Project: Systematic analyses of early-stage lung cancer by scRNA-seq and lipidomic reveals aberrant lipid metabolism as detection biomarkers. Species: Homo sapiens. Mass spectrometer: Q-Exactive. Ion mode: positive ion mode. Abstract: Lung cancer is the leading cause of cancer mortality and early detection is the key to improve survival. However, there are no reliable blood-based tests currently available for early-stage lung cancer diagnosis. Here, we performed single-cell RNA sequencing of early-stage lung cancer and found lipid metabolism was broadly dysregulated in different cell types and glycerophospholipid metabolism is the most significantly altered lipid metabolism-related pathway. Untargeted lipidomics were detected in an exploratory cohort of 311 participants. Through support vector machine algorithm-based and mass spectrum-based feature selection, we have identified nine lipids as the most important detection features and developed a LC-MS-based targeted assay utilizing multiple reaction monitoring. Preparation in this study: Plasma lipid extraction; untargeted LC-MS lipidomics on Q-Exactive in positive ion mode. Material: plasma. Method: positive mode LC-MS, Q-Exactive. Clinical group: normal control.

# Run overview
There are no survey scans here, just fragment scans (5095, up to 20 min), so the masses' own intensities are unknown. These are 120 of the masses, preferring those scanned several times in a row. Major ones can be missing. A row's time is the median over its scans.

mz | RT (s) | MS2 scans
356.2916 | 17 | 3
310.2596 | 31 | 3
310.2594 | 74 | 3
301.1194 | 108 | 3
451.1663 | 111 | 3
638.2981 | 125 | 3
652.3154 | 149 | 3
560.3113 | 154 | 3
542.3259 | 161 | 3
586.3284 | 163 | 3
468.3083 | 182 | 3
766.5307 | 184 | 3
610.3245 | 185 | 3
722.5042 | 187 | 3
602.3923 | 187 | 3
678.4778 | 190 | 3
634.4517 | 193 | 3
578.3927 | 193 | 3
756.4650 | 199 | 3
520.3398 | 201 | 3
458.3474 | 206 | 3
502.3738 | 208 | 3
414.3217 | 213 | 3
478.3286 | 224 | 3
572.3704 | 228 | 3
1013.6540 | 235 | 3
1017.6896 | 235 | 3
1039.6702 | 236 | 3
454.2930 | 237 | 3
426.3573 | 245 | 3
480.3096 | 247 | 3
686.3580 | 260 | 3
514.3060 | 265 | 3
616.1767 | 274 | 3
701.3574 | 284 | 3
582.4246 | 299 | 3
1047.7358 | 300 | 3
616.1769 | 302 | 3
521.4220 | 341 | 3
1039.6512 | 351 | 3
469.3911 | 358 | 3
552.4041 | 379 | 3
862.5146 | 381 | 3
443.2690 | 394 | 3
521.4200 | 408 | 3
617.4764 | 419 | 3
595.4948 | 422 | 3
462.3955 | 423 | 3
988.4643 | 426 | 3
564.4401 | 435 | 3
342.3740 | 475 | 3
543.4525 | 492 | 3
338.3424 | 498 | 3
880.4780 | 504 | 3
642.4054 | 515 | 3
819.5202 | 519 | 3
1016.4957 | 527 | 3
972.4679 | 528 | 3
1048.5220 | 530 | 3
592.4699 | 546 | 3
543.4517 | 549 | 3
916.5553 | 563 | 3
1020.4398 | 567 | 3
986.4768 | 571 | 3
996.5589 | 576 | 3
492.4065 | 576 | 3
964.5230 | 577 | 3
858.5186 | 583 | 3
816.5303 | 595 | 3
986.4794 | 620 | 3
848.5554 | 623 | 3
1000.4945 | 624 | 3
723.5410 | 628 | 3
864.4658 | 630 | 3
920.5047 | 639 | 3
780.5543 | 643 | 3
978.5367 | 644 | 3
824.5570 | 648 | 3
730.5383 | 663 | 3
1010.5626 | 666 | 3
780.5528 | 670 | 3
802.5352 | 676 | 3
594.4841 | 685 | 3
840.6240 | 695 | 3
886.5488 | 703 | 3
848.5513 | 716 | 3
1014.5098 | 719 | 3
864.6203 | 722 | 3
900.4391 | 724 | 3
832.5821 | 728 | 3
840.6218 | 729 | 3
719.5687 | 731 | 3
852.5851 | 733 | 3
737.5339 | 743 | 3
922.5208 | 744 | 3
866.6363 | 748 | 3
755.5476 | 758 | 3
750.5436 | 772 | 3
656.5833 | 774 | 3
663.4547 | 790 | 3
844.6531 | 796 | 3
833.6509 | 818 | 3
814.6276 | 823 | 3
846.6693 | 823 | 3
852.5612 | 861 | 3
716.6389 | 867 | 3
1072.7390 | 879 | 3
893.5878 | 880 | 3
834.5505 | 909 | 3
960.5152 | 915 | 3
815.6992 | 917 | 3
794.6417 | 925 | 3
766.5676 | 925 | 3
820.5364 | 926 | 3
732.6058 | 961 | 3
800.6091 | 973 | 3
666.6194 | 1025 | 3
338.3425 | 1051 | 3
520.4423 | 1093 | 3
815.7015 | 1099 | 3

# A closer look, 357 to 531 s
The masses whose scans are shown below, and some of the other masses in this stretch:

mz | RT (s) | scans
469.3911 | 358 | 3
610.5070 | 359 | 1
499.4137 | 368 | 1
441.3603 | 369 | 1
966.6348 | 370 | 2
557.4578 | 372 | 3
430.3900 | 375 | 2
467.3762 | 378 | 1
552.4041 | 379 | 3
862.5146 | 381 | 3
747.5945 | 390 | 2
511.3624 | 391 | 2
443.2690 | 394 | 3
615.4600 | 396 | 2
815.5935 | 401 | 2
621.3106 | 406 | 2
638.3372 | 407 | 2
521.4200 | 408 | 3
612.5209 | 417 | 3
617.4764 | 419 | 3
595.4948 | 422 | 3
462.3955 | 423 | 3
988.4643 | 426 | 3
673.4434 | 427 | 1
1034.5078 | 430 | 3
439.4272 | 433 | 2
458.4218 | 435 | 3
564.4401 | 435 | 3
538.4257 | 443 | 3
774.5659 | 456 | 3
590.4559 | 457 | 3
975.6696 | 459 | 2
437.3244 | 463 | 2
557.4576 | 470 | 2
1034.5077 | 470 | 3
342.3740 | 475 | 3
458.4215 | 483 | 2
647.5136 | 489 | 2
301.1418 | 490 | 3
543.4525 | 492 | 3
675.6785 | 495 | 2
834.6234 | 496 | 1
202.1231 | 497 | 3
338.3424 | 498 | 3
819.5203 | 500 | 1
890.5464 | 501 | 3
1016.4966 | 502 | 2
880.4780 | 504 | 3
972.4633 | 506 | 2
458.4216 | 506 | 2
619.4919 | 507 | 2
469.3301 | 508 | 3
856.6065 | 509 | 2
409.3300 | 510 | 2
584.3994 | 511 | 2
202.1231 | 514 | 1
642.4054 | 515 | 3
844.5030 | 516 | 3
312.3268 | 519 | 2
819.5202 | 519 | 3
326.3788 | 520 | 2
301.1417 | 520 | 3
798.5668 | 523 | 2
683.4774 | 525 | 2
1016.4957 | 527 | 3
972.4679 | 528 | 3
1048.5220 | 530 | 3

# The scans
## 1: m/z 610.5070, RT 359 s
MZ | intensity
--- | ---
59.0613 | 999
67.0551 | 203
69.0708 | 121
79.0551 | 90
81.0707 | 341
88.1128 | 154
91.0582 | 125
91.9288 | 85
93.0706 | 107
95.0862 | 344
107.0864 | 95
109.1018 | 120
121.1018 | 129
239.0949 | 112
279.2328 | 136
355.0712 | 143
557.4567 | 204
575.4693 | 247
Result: Ion formula C36H68NO6+; adduct and structure open. Estimated probability 0.91.
Peak assignments:
575.4693: C36H63O5+ (loss of H2O + NH3)
557.4567: C36H61O4+ (loss of 2 H2O + NH3)
279.2328: C18H31O2+
121.1018: C9H13+
109.1018: C8H13+
107.0864: C8H11+
95.0862: C7H11+
93.0706: C7H9+
81.0707: C6H9+
79.0551: C6H7+
69.0708: C5H9+
67.0551: C5H7+

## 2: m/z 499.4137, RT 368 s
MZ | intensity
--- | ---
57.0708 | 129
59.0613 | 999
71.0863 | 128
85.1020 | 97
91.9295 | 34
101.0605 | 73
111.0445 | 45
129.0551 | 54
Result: Formula candidates: C28H55N2O5+ 0.17. Small ions: 85.1020 C6H13+, 71.0863 C5H11+, 59.0613 C2H7N2+, 57.0708 C4H9+.

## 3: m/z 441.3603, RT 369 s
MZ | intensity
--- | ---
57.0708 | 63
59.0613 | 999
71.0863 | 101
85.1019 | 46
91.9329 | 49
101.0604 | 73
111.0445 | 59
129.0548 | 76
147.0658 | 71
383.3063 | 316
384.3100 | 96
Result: Small ions: 71.0863 C5H11+, 59.0613 C2H7N2+, 57.0708 C4H9+.

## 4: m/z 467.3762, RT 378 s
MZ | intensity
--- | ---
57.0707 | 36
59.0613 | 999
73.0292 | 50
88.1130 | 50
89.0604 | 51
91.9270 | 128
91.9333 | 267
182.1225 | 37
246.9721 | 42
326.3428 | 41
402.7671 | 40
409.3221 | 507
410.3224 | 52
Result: Small ions: 89.0604 C4H9O2+, 88.1130 C5H14N+, 59.0613 C2H7N2+.

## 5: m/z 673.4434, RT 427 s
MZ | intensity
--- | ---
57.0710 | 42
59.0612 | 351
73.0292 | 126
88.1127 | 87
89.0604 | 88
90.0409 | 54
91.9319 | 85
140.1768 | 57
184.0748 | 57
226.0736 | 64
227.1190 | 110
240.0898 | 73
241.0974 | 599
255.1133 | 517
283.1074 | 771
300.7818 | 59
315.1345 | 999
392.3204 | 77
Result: Small ions: 89.0604 C4H9O2+, 88.1127 C5H14N+, 73.0292 C3H5O2+, 59.0612 C2H7N2+.

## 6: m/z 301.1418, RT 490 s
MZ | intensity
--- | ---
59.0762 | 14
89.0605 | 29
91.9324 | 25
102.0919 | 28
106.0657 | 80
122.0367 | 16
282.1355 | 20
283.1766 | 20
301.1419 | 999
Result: Small ions: 106.0657 C7H8N+, 89.0605 C4H9O2+.

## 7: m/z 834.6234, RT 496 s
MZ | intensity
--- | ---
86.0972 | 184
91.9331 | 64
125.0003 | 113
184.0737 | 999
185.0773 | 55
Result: A weak lead: PC 37:1;O2, C45H88NO10P, [M+H]+. Estimated probability 0.50.
Peak assignments:
125.0003: C2H6O4P+
86.0972: C5H12N+

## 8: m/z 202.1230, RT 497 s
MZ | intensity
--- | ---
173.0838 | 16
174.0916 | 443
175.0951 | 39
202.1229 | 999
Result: [M+H]+ of C13H15NO; best candidate, uncertain: 6-ethoxy-2,4-dimethylquinoline, CCOc1ccc2nc(C)cc(C)c2c1. Estimated probability 0.67.
Possible structures for C13H15NO [M+H]+ (probability):
6-ethoxy-2,4-dimethylquinoline, CCOc1ccc2nc(C)cc(C)c2c1 (67%)
none of these (33%)
Peak assignments:
202.1229: precursor
174.0916: C11H12NO+ (loss of C2H4)

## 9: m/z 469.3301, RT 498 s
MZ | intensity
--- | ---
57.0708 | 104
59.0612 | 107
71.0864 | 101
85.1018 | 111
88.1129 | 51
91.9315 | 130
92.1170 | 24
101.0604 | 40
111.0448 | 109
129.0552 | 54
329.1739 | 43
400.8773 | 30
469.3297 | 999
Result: Ion formula probably C28H46NaO4+. Another ion of the same compound would help confirm this. Estimated probability 0.51.
Peak assignments:
469.3297: precursor
329.1739: C18H26NaO4+
129.0552: C6H9O3+
111.0448: C6H7O2+
101.0604: C5H9O2+
85.1018: C6H13+
71.0864: C5H11+
57.0708: C4H9+

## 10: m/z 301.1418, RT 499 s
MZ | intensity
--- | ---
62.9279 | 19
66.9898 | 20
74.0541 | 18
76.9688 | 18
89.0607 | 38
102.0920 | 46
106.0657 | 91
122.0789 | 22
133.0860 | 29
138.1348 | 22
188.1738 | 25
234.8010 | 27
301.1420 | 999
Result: Small ions: 106.0657 C7H8N+, 89.0607 C4H9O2+.

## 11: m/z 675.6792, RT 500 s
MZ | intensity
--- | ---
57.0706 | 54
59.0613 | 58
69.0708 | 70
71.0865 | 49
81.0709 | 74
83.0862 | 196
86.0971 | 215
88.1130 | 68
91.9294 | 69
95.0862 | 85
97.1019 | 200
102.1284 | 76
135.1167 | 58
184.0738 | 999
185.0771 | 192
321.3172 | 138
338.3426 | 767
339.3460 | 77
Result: The ion at 338.3426 would be the monomer if this is a proton-bound dimer. Small ions: 102.1284 C6H16N+, 97.1019 C7H13+, 95.0862 C7H11+, 88.1130 C5H14N+, 86.0971 C5H12N+, 83.0862 C6H11+, 81.0709 C6H9+, 69.0708 C5H9+, 59.0613 C2H7N2+, 57.0706 C4H9+.

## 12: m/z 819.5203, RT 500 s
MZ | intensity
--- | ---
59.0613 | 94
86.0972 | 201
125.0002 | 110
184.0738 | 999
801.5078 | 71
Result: Small ions: 86.0972 C5H12N+, 59.0613 C2H7N2+.

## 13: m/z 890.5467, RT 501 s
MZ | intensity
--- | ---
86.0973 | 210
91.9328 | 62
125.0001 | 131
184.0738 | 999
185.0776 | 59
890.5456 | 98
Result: Ion formula probably C47H82NNaO11P+. Another ion of the same compound would help confirm this. Estimated probability 0.54.
Peak assignments:
86.0973: C5H12N+

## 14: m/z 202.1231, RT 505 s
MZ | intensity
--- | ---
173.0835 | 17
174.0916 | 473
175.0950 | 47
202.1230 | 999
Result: [M+H]+ of C13H15NO; best candidate, uncertain: 6-ethoxy-2,4-dimethylquinoline, CCOc1ccc2nc(C)cc(C)c2c1. Estimated probability 0.66.
Possible structures for C13H15NO [M+H]+ (probability):
6-ethoxy-2,4-dimethylquinoline, CCOc1ccc2nc(C)cc(C)c2c1 (66%)
none of these (34%)
Peak assignments:
202.1230: precursor
174.0916: C11H12NO+ (loss of C2H4)

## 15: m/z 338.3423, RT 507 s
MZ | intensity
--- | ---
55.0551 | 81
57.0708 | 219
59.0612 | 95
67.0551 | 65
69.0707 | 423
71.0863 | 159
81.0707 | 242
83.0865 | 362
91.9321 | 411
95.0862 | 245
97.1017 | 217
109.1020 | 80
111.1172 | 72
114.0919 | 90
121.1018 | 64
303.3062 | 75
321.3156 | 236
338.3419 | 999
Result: Probably FA 22:1 amide, C22H43NO, as [M+H]+. Estimated probability 0.81.
Peak assignments:
338.3419: precursor
321.3156: C22H41O+ (loss of NH3)
303.3062: C22H39+ (loss of H2O + NH3)
121.1018: C9H13+
114.0919: C6H12NO+
111.1172: C8H15+
109.1020: C8H13+
97.1017: C7H13+
95.0862: C7H11+
83.0865: C6H11+
81.0707: C6H9+
71.0863: C5H11+
69.0707: C5H9+
67.0551: C5H7+
57.0708: C4H9+
55.0551: C4H7+

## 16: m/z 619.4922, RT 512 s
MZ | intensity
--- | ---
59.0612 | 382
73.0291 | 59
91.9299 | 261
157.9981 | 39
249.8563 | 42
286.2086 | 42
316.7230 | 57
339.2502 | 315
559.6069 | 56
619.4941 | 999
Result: Small ions: 73.0291 C3H5O2+, 59.0612 C2H7N2+.

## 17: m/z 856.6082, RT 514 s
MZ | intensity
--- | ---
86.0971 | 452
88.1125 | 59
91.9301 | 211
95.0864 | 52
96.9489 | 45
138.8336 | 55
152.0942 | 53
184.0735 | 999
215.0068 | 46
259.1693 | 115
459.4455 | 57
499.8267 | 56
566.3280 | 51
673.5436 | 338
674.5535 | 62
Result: Ion formula probably C45H88NNaO10P+. Another ion of the same compound would help confirm this. Estimated probability 0.77.
Peak assignments:
459.4455: C28H59O4+
95.0864: C7H11+
88.1125: C5H14N+
86.0971: C5H12N+

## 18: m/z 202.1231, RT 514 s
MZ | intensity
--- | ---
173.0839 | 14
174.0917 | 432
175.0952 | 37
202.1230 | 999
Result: [M+H]+ of C13H15NO; best candidate, uncertain: 6-ethoxy-2,4-dimethylquinoline, CCOc1ccc2nc(C)cc(C)c2c1. Estimated probability 0.67.
Possible structures for C13H15NO [M+H]+ (probability):
6-ethoxy-2,4-dimethylquinoline, CCOc1ccc2nc(C)cc(C)c2c1 (67%)
none of these (33%)
Peak assignments:
202.1230: precursor
174.0917: C11H12NO+ (loss of C2H4)

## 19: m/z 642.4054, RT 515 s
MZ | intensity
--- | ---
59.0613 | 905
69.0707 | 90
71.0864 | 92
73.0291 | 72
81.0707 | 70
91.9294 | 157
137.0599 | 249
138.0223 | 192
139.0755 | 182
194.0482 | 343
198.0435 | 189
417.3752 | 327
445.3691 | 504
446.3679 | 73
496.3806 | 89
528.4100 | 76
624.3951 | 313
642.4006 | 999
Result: Formula candidates: C43H52N3O2+ 0.14. Mass differences fit H2O to 624.3951. Small ions: 81.0707 C6H9+, 73.0291 C3H5O2+, 71.0864 C5H11+, 69.0707 C5H9+, 59.0613 C2H7N2+.

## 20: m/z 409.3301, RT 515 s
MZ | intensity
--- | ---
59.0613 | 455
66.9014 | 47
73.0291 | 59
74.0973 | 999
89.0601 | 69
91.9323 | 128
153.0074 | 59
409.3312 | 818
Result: Small ions: 89.0601 C4H9O2+, 74.0973 C4H12N+, 73.0291 C3H5O2+, 59.0613 C2H7N2+.

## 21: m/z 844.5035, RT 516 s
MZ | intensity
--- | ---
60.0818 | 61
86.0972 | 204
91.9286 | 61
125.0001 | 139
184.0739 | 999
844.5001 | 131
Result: Small ions: 86.0972 C5H12N+, 60.0818 C3H10N+.

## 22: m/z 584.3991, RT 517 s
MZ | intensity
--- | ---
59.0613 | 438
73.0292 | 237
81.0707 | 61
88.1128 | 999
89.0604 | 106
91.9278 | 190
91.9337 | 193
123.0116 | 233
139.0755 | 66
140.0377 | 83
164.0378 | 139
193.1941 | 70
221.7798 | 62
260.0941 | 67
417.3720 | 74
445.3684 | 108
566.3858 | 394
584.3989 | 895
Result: Small ions: 89.0604 C4H9O2+, 88.1128 C5H14N+, 81.0707 C6H9+, 73.0292 C3H5O2+, 59.0613 C2H7N2+.

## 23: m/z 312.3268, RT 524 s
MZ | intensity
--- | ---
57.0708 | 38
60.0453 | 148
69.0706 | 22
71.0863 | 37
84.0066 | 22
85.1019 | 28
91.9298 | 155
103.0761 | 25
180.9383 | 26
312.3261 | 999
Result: C20H42NO+; most likely C20H41NO as [M+H]+. No structure assigned. Estimated probability 0.96.
Possible structures for C20H41NO [M+H]+ (probability):
N-octadecylacetamide, CCCCCCCCCCCCCCCCCCNC(C)=O (54%)
none of these (46%)
Peak assignments:
312.3261: precursor
85.1019: C6H13+
71.0863: C5H11+
69.0706: C5H9+
60.0453: C2H6NO+
57.0708: C4H9+

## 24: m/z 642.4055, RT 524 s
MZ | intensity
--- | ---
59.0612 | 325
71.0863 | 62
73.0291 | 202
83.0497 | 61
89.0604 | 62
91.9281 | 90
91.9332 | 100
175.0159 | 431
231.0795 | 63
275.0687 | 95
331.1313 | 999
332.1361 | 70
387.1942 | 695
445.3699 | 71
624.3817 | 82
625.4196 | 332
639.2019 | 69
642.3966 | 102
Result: Small ions: 89.0604 C4H9O2+, 73.0291 C3H5O2+, 71.0863 C5H11+, 59.0612 C2H7N2+.

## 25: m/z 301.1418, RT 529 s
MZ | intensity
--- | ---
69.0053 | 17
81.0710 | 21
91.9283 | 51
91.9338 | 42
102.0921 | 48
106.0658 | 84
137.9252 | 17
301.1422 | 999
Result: Small ions: 106.0658 C7H8N+, 81.0710 C6H9+.

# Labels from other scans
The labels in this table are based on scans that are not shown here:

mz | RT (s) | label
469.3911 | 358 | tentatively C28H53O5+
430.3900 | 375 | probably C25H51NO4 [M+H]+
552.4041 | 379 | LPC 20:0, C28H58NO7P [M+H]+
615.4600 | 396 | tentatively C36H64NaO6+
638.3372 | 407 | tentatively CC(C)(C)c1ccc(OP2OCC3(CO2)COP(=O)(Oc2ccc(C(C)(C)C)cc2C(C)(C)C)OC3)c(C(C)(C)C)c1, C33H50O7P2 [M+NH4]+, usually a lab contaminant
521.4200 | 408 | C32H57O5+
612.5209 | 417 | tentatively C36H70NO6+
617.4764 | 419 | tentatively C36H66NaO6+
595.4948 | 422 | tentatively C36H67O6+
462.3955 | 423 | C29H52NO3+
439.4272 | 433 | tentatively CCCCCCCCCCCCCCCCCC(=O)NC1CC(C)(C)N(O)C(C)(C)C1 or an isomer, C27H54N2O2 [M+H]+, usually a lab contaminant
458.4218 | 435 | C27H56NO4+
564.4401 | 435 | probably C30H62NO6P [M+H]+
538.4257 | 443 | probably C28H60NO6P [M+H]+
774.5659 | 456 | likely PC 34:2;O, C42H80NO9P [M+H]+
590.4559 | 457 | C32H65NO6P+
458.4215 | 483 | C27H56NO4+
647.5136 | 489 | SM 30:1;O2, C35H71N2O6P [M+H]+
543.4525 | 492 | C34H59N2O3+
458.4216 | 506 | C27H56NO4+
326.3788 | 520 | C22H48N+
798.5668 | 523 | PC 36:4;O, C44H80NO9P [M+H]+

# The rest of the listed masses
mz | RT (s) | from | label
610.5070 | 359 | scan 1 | C36H68NO6+
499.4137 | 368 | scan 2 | unknown
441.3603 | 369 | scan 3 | unknown
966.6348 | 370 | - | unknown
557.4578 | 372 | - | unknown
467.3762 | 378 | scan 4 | unknown
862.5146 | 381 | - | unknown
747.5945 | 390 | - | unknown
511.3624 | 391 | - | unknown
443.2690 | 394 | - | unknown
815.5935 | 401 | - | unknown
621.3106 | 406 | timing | probably [M+H]+ of the molecule that gives 638.3372 (C33H50O7P2), usually a lab contaminant
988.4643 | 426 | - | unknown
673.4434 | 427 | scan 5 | unknown
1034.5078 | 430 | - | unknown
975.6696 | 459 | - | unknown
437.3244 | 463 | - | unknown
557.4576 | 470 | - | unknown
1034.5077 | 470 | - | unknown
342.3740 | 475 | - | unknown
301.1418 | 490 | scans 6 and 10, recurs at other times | unknown (perhaps background, or a peak's tail)
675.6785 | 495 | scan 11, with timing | probably [2M+H]+ of the molecule that gives 338.3424 (likely FA 22:1 amide), usually a lab contaminant
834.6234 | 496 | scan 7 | tentatively PC 37:1;O2, C45H88NO10P [M+H]+
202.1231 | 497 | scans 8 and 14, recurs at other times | tentatively 6-ethoxy-2,4-dimethylquinoline, C13H15NO [M+H]+ (perhaps background, or a peak's tail)
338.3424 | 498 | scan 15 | likely FA 22:1 amide, C22H43NO [M+H]+, usually a lab contaminant
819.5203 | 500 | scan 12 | unknown
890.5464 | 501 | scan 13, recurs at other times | tentatively C47H82NNaO11P+ (perhaps background, or a peak's tail)
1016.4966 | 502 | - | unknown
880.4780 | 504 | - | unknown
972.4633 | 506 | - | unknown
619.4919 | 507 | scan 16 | unknown
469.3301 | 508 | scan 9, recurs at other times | tentatively C28H46NaO4+ (perhaps background, or a peak's tail)
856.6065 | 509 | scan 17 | tentatively C45H88NNaO10P+
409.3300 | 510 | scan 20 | unknown
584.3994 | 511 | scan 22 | unknown
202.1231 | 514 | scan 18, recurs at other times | tentatively 6-ethoxy-2,4-dimethylquinoline, C13H15NO [M+H]+ (perhaps background, or a peak's tail)
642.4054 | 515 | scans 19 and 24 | unknown
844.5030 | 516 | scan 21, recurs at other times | unknown (perhaps background, or a peak's tail)
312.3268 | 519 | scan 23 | probably C20H41NO [M+H]+
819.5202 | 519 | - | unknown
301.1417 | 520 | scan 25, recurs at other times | unknown (perhaps background, or a peak's tail)
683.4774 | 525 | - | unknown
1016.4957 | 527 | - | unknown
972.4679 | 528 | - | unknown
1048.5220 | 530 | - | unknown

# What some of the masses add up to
- At 407 s, 2 masses probably come from one molecule, tentatively CC(C)(C)c1ccc(OP2OCC3(CO2)COP(=O)(Oc2ccc(C(C)(C)C)cc2C(C)(C)C)OC3)c(C(C)(C)C)c1 (C33H50O7P2), usually a lab contaminant: 638.3372 [M+NH4]+ and 621.3106 [M+H]+.
- At 498 s, 2 masses probably come from one molecule, likely FA 22:1 amide (C22H43NO), usually a lab contaminant: 338.3424 [M+H]+ and 675.6785 [2M+H]+.